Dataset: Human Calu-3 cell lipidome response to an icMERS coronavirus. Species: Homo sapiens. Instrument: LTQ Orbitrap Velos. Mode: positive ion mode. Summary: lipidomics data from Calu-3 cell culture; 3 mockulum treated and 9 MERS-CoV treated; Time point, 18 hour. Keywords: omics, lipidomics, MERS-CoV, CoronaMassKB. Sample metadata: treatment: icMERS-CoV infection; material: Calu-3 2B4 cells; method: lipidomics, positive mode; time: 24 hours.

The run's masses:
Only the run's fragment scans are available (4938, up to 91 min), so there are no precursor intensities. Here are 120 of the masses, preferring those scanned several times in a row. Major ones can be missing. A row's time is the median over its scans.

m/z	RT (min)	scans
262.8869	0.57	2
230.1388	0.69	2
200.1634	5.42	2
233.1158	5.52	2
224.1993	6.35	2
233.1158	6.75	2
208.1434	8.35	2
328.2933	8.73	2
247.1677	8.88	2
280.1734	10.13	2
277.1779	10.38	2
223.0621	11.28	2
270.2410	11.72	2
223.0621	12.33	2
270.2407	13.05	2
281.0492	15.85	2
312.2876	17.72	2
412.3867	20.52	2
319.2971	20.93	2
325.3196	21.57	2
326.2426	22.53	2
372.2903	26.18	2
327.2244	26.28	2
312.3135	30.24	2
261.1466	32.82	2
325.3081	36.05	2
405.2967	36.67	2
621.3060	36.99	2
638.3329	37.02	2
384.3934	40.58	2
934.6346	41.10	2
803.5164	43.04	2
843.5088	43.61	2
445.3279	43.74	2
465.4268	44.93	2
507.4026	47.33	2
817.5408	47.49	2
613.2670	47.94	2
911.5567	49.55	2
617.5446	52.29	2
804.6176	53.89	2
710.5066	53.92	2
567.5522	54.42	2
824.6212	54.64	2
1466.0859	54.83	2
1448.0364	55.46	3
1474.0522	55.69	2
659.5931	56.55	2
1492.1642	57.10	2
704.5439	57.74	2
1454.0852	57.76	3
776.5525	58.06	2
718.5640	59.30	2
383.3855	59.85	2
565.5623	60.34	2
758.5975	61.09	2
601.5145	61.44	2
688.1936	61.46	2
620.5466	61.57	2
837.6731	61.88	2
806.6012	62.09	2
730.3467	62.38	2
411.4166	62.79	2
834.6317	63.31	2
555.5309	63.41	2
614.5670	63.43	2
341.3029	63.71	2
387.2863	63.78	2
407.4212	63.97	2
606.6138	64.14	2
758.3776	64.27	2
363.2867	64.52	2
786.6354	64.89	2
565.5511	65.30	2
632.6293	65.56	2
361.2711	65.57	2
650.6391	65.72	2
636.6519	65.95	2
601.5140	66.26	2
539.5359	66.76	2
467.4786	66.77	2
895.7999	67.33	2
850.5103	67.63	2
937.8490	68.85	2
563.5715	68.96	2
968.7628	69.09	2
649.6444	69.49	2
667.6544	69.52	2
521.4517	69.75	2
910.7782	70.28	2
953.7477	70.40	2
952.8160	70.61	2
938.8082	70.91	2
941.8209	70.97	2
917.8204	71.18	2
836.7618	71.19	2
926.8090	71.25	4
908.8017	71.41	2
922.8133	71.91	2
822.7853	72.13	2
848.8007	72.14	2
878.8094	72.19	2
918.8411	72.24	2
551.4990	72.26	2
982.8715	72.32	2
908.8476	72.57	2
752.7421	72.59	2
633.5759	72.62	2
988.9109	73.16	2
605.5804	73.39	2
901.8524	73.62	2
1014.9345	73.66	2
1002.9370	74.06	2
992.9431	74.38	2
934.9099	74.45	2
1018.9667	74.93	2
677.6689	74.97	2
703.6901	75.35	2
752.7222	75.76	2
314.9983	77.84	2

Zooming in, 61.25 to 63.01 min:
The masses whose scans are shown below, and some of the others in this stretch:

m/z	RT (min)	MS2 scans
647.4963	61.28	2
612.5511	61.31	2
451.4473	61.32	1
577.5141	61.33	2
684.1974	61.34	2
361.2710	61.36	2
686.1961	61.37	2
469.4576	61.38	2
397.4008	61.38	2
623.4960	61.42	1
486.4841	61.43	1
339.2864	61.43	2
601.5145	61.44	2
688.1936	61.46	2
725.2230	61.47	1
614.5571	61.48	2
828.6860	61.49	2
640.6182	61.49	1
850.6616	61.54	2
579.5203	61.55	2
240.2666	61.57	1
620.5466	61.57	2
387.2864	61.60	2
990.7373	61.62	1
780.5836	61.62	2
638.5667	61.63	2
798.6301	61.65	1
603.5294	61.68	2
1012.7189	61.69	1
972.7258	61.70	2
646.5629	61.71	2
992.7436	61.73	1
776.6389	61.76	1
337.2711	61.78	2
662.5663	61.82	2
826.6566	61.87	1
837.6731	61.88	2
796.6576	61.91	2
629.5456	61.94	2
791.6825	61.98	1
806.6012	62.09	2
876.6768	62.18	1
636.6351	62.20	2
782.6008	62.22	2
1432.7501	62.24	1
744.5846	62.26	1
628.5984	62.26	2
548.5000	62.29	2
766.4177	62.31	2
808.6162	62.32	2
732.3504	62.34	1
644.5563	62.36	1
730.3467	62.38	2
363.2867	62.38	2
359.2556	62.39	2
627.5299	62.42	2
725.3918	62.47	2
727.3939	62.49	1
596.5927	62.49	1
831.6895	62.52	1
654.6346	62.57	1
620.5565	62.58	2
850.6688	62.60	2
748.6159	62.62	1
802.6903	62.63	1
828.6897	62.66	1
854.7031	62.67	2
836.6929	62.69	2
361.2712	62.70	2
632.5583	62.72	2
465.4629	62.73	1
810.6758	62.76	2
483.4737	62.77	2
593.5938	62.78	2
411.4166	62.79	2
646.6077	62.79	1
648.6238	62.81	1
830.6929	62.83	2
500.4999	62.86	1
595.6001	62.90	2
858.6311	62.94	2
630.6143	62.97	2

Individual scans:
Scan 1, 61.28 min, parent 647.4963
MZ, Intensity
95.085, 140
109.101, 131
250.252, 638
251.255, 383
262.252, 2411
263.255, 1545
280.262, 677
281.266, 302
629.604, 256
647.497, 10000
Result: Ion formula probably C41H68NaO4+. This ion alone may not settle the call.

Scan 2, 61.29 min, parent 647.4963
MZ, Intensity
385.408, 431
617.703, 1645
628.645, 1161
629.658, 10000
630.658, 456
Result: Ion formula probably C41H68NaO4+. This ion alone may not settle the call.

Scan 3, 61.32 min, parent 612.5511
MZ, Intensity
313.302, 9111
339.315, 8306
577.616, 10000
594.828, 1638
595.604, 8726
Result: Ion formula probably C37H74NO5+. This scan alone may not settle the call. Much of the strong signal is not assigned to this ion.

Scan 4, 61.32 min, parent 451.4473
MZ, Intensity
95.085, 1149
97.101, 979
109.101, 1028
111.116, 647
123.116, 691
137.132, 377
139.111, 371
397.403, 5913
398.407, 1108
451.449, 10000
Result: Formula candidates: C30H59O2+, score 0.86. Assuming C30H59O2+: fragment formulas: 397.403 C26H53O2+, 139.111 C9H15O+, 137.132 C10H17+, 123.116 C9H15+, 111.116 C8H15+, 109.101 C8H13+, 97.101 C7H13+, 95.085 C7H11+. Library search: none.

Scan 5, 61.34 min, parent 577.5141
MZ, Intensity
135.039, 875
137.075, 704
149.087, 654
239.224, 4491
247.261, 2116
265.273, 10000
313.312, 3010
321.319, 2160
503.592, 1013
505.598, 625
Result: Ion formula C37H69O4+; adduct and structure open. This scan alone may not settle the call.

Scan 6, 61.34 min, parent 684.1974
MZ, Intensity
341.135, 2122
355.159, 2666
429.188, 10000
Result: Reads as siloxane background ion. This scan alone may not settle the call. (p = 0.93)

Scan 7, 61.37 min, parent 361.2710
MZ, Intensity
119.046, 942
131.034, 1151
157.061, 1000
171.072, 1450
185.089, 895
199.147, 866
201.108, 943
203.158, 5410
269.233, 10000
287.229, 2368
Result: Ion formula probably C23H37O3+. Much of the strong signal is not assigned to this ion.

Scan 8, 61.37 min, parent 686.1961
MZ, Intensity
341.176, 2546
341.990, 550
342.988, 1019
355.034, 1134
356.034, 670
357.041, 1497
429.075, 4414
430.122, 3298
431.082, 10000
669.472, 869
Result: Reads as siloxane background ion. This scan alone may not settle the call. (p = 0.93)

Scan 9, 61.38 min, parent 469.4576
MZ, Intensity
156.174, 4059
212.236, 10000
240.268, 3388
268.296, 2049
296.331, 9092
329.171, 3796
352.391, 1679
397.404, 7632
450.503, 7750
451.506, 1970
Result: Ion formula probably C30H61O3+. This scan alone may not settle the call.

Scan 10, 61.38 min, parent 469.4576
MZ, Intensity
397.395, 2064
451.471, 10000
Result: Ion formula probably C30H61O3+. This scan alone may not settle the call. Much of the strong signal is not assigned to this ion.

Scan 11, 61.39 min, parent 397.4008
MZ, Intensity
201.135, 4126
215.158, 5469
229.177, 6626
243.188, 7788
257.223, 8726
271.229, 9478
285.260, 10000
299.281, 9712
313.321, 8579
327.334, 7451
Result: Ion formula probably C26H53O2+. Much of the strong signal is not assigned to this ion.

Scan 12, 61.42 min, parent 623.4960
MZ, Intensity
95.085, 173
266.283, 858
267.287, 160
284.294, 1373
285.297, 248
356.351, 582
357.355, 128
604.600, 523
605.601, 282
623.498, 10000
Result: Ion formula probably C39H68NaO4+. This ion alone may not settle the call.

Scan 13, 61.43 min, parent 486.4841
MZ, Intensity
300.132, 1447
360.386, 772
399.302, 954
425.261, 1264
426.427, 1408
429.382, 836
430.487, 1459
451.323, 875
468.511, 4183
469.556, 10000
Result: Ion formula probably C30H64NO3+.

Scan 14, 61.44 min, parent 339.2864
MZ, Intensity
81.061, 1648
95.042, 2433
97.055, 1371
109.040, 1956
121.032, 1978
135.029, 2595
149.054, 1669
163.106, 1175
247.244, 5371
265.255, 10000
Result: Ion formula probably C21H39O3+. This scan alone may not settle the call.

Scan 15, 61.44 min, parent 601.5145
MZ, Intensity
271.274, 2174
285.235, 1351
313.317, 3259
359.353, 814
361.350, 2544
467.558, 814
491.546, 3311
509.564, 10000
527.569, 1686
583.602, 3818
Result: Ion formula probably C39H69O4+. Much of the strong signal is not assigned to this ion.

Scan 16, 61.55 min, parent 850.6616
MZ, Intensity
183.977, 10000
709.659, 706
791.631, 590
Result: Ion formula probably C50H93NO7P+. This scan alone may not settle the call. (p = 0.78).
Peaks:
- 709.659 = C45H90O3P+
- 791.631 = C48H88O6P+ (C2H5NO lost)

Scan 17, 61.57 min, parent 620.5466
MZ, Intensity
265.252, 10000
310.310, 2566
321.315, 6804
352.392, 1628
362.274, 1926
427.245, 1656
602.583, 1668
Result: Formula candidates: C41H70N3O+, score 0.11. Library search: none.

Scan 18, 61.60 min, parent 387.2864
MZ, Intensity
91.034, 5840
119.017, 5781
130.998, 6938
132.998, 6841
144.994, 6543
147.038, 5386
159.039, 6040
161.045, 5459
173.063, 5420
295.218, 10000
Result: Ion formula C25H39O3+; adduct and structure open. This scan alone may not settle the call. Much of the strong signal is not assigned to this ion.

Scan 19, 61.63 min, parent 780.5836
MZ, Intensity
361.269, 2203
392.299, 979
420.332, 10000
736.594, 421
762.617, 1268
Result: Ion formula C45H83NO7P+; adduct and structure open. This scan alone may not settle the call.

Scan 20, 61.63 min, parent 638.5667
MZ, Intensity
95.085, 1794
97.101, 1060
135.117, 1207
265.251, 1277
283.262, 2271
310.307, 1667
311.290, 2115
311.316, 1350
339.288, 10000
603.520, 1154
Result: Ion C39H76NO5+, likely [M+NH4]+ of C39H72O5; structure open. (p = 0.99).
Peaks:
- 95.085 = C7H11+
- 97.101 = C7H13+
- 135.117 = C10H15+
- 265.251 = C18H33O+
- 283.262 = C18H35O2+
- 339.288 = C21H39O3+

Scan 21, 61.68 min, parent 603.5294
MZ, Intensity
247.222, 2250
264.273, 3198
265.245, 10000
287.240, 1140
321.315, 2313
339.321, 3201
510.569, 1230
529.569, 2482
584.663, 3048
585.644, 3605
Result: Ion formula C39H71O4+; adduct and structure open. This scan alone may not settle the call. Much of the strong signal is not assigned to this ion.

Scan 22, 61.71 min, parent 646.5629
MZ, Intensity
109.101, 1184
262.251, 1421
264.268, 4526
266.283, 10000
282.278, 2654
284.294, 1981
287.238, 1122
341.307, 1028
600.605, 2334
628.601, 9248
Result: Small ions: 109.101 C8H13+. No confident formula. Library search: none.

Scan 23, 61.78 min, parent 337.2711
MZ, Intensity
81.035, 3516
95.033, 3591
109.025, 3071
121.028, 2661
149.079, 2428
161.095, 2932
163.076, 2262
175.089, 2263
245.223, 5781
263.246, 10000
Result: Ion formula probably C21H37O3+. Much of the strong signal is not assigned to this ion.

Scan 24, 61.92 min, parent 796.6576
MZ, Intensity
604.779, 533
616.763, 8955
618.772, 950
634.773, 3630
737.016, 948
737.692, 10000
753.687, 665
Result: Ion formula C47H90NO8+; adduct and structure open. This scan alone may not settle the call. Much of the strong signal is not assigned to this ion.

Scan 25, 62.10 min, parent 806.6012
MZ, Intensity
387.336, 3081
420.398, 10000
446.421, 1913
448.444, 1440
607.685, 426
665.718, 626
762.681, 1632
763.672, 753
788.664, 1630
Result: Ion formula C47H85NO7P+; adduct and structure open. This scan alone may not settle the call.

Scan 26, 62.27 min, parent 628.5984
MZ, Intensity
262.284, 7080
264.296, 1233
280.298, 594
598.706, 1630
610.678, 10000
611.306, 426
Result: Ion formula C42H78NO2+; adduct and structure open. This scan alone may not settle the call. Much of the strong signal is not assigned to this ion.

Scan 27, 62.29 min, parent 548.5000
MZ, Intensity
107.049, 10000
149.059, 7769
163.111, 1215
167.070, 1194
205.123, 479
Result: Likely Irganox 1076, CCCCCCCCCCCCCCCCCCOC(=O)CCc1cc(C(C)(C)C)c(O)c(C(C)(C)C)c1 or a close isomer (C35H62O3, [M+NH4]+). (p = 0.81). Likely class: Fatty Acyls.
Peaks:
- 107.049 = C7H7O+
- 149.059 = C9H9O2+
- 163.111 = C11H15O+
- 167.070 = C9H11O3+

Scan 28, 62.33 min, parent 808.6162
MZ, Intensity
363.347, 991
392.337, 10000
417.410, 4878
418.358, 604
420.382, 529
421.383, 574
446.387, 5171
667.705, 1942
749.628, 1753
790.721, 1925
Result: Ion formula C47H87NO7P+; adduct and structure open. This scan alone may not settle the call.

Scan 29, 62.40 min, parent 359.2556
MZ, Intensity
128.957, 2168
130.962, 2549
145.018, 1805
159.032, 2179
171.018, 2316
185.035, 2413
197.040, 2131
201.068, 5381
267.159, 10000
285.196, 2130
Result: Ion formula C23H35O3+; adduct and structure open. This scan alone may not settle the call. Much of the strong signal is not assigned to this ion.

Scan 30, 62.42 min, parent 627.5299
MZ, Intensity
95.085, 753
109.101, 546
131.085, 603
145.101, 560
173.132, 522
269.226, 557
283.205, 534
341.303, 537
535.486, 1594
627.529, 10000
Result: Ion formula probably C41H71O4+. (p = 0.70).
Peaks:
- 95.085 = C7H11+
- 109.101 = C8H13+
- 131.085 = C10H11+
- 145.101 = C11H13+
- 173.132 = C13H17+
- 269.226 = C20H29+
- 283.205 = C20H27O+
- 341.303 = C21H41O3+
- 535.486 = C38H63O+ (C3H8O3 lost)
- 627.529 = precursor

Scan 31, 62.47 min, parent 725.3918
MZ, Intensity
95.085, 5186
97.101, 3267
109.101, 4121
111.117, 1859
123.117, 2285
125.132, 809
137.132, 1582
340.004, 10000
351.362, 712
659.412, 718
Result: Small ions: 137.132 C10H17+, 125.132 C9H17+, 123.117 C9H15+, 111.117 C8H15+, 109.101 C8H13+, 97.101 C7H13+, 95.085 C7H11+. No confident formula. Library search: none.

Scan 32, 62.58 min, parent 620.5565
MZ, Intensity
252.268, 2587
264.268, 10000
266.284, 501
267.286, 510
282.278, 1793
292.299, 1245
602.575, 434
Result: A weak lead: Cer 39:3;O3, C39H73NO4, [M+H]+. (p = 0.57).
Peaks:
- 252.268 = C17H34N+
- 264.268 = C18H34N+
- 266.284 = C18H36N+
- 282.278 = C18H36NO+
- 292.299 = C20H38N+

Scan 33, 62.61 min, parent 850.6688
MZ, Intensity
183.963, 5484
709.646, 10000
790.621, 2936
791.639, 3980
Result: Ion formula probably C48H93NNaO9+. This ion alone may not settle the call. (p = 0.52).
Peaks:
- 709.646 = C46H86NaO3+
- 791.639 = C48H87O8+

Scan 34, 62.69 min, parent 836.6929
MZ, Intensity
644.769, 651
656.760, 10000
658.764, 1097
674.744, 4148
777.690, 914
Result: Ion formula C50H94NO8+; adduct and structure open. This scan alone may not settle the call. Much of the strong signal is not assigned to this ion.

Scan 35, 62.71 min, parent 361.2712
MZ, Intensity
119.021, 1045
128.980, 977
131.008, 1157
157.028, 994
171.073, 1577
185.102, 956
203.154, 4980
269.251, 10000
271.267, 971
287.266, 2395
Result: Ion formula probably C23H37O3+. Much of the strong signal is not assigned to this ion.

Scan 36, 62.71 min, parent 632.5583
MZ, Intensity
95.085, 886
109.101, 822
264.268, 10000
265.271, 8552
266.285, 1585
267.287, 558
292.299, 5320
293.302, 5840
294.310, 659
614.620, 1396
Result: Small ions: 109.101 C8H13+, 95.085 C7H11+. No confident formula. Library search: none.

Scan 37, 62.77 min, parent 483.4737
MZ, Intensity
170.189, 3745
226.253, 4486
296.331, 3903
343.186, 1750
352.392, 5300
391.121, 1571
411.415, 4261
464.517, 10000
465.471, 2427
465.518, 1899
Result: Ion formula probably C31H63O3+. This scan alone may not settle the call.

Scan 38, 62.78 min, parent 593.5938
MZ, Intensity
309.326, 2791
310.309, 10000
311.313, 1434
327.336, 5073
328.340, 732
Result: Likely CCCCCCCCCCCCCCCCCC(=O)NCCNC(=O)CCCCCCCCCCCCCCCCC or a close isomer (C38H76N2O2, [M+H]+). (p = 0.75).
Peaks:
- 309.326 = C20H41N2+
- 310.309 = C20H40NO+
- 327.336 = C20H43N2O+

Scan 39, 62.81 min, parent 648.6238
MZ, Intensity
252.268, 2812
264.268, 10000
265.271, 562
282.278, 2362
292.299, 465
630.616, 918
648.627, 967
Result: Fragments are those of a ceramide. Mass fits Cer 18:1;O2/24:1, C42H81NO3, as [M+H]+.
Peaks:
- 252.268 = C17H34N+
- 264.268 = C18H34N+
- 282.278 = C18H36NO+
- 292.299 = C20H38N+
- 630.616 = C42H80NO2+ (H2O lost)
- 648.627 = precursor

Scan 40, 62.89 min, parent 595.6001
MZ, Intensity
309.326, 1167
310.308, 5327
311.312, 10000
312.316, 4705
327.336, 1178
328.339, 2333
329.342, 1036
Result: Ion formula probably C38H77N2O2+. What was isolated is the M+2 isotope of that ion.

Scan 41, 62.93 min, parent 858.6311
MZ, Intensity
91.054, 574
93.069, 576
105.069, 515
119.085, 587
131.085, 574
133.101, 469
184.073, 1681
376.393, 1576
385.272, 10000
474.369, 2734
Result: Ion formula C51H89NO7P+; adduct and structure open. (p = 0.98).
Peaks:
- 91.054 = C7H7+
- 93.069 = C7H9+
- 105.069 = C8H9+
- 119.085 = C9H11+
- 131.085 = C10H11+
- 133.101 = C10H13+
- 184.073 = C5H15NO4P+
- 376.393 = C26H50N+
- 385.272 = C25H37O3+
- 474.369 = C26H53NO4P+

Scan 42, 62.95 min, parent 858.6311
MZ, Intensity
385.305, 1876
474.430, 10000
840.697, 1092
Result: Ion formula C51H89NO7P+; adduct and structure open. This scan alone may not settle the call. (p = 0.96).
Peaks:
- 474.430 = C31H56NO2+

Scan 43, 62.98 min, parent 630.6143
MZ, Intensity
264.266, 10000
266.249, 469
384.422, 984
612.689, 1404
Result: [M+H-H2O]+ of Cer 18:1;O2/24:1, C42H81NO3 (rule-based lipid annotation). Double-bond positions are not determined.

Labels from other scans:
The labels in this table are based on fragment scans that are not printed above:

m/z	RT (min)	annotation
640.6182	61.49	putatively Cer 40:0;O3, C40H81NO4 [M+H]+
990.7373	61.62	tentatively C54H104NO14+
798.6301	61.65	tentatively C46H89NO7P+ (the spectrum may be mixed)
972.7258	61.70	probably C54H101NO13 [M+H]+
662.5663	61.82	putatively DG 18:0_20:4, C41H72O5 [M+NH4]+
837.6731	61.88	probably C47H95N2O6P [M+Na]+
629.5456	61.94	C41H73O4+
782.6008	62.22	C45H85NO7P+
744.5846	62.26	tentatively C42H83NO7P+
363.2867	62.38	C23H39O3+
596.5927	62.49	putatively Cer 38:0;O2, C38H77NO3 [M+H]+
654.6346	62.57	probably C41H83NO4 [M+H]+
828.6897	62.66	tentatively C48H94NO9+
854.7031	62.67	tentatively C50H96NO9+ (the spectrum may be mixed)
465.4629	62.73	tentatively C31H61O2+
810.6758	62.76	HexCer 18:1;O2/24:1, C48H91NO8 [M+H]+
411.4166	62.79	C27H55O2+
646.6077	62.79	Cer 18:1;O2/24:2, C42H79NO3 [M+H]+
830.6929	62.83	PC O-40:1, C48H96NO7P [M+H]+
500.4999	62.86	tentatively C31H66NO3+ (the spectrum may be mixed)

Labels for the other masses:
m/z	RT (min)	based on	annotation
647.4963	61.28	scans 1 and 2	tentatively C41H68NaO4+
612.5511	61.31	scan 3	tentatively C37H74NO5+ (the spectrum may be mixed)
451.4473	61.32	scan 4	unknown
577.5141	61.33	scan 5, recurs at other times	probably C37H69O4+ (perhaps background, or a peak's tail)
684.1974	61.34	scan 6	probably a siloxane background ion
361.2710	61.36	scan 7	tentatively C23H37O3+ (the spectrum may be mixed)
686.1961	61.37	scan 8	probably a siloxane background ion
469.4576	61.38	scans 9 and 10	tentatively C30H61O3+
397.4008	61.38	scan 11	tentatively C26H53O2+ (the spectrum may be mixed)
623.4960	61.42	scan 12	tentatively C39H68NaO4+
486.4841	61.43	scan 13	tentatively C30H64NO3+
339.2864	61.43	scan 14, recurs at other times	tentatively C21H39O3+ (perhaps background, or a peak's tail)
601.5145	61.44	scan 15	tentatively C39H69O4+ (the spectrum may be mixed)
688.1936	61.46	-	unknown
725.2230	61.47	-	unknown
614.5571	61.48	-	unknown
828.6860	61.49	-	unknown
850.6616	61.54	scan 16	tentatively C50H93NO7P+
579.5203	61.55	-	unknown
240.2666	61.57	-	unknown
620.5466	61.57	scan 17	unknown
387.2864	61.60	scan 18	probably C25H39O3+ (the spectrum may be mixed)
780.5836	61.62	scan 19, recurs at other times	probably C45H83NO7P+ (perhaps background, or a peak's tail)
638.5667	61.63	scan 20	probably C39H72O5 [M+NH4]+
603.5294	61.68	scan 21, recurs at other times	probably C39H71O4+ (the spectrum may be mixed) (perhaps background, or a peak's tail)
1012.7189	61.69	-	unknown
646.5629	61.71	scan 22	unknown
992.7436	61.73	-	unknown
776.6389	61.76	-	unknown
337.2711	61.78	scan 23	tentatively C21H37O3+ (the spectrum may be mixed)
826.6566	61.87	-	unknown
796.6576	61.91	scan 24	probably C47H90NO8+ (the spectrum may be mixed)
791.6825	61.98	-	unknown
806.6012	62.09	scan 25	probably C47H85NO7P+
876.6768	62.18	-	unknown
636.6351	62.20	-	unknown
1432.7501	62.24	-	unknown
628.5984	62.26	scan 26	probably C42H78NO2+ (the spectrum may be mixed)
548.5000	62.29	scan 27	likely Irganox 1076 or an isomer, C35H62O3 [M+NH4]+, usually a lab contaminant
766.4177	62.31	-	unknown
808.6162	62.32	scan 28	probably C47H87NO7P+
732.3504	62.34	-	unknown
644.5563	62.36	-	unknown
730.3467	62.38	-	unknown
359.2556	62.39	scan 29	probably C23H35O3+ (the spectrum may be mixed)
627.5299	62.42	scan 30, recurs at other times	tentatively C41H71O4+ (perhaps background, or a peak's tail)
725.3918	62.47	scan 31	unknown
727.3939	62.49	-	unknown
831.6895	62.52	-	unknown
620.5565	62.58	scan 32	tentatively Cer 39:3;O3, C39H73NO4 [M+H]+
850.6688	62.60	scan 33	tentatively C48H93NNaO9+
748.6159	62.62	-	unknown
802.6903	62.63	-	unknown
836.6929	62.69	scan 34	probably C50H94NO8+ (the spectrum may be mixed)
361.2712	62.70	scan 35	tentatively C23H37O3+ (the spectrum may be mixed)
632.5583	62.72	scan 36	unknown
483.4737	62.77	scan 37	tentatively C31H63O3+
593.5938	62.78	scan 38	likely CCCCCCCCCCCCCCCCCC(=O)NCCNC(=O)CCCCCCCCCCCCCCCCC or an isomer, C38H76N2O2 [M+H]+, usually a lab contaminant
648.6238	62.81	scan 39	Cer 18:1;O2/24:1, C42H81NO3 [M+H]+
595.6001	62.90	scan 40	perhaps an isotope peak of C38H77N2O2+
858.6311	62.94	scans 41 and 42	C51H89NO7P+
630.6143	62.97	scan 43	Cer 18:1;O2/24:1, C42H81NO3 [M+H-H2O]+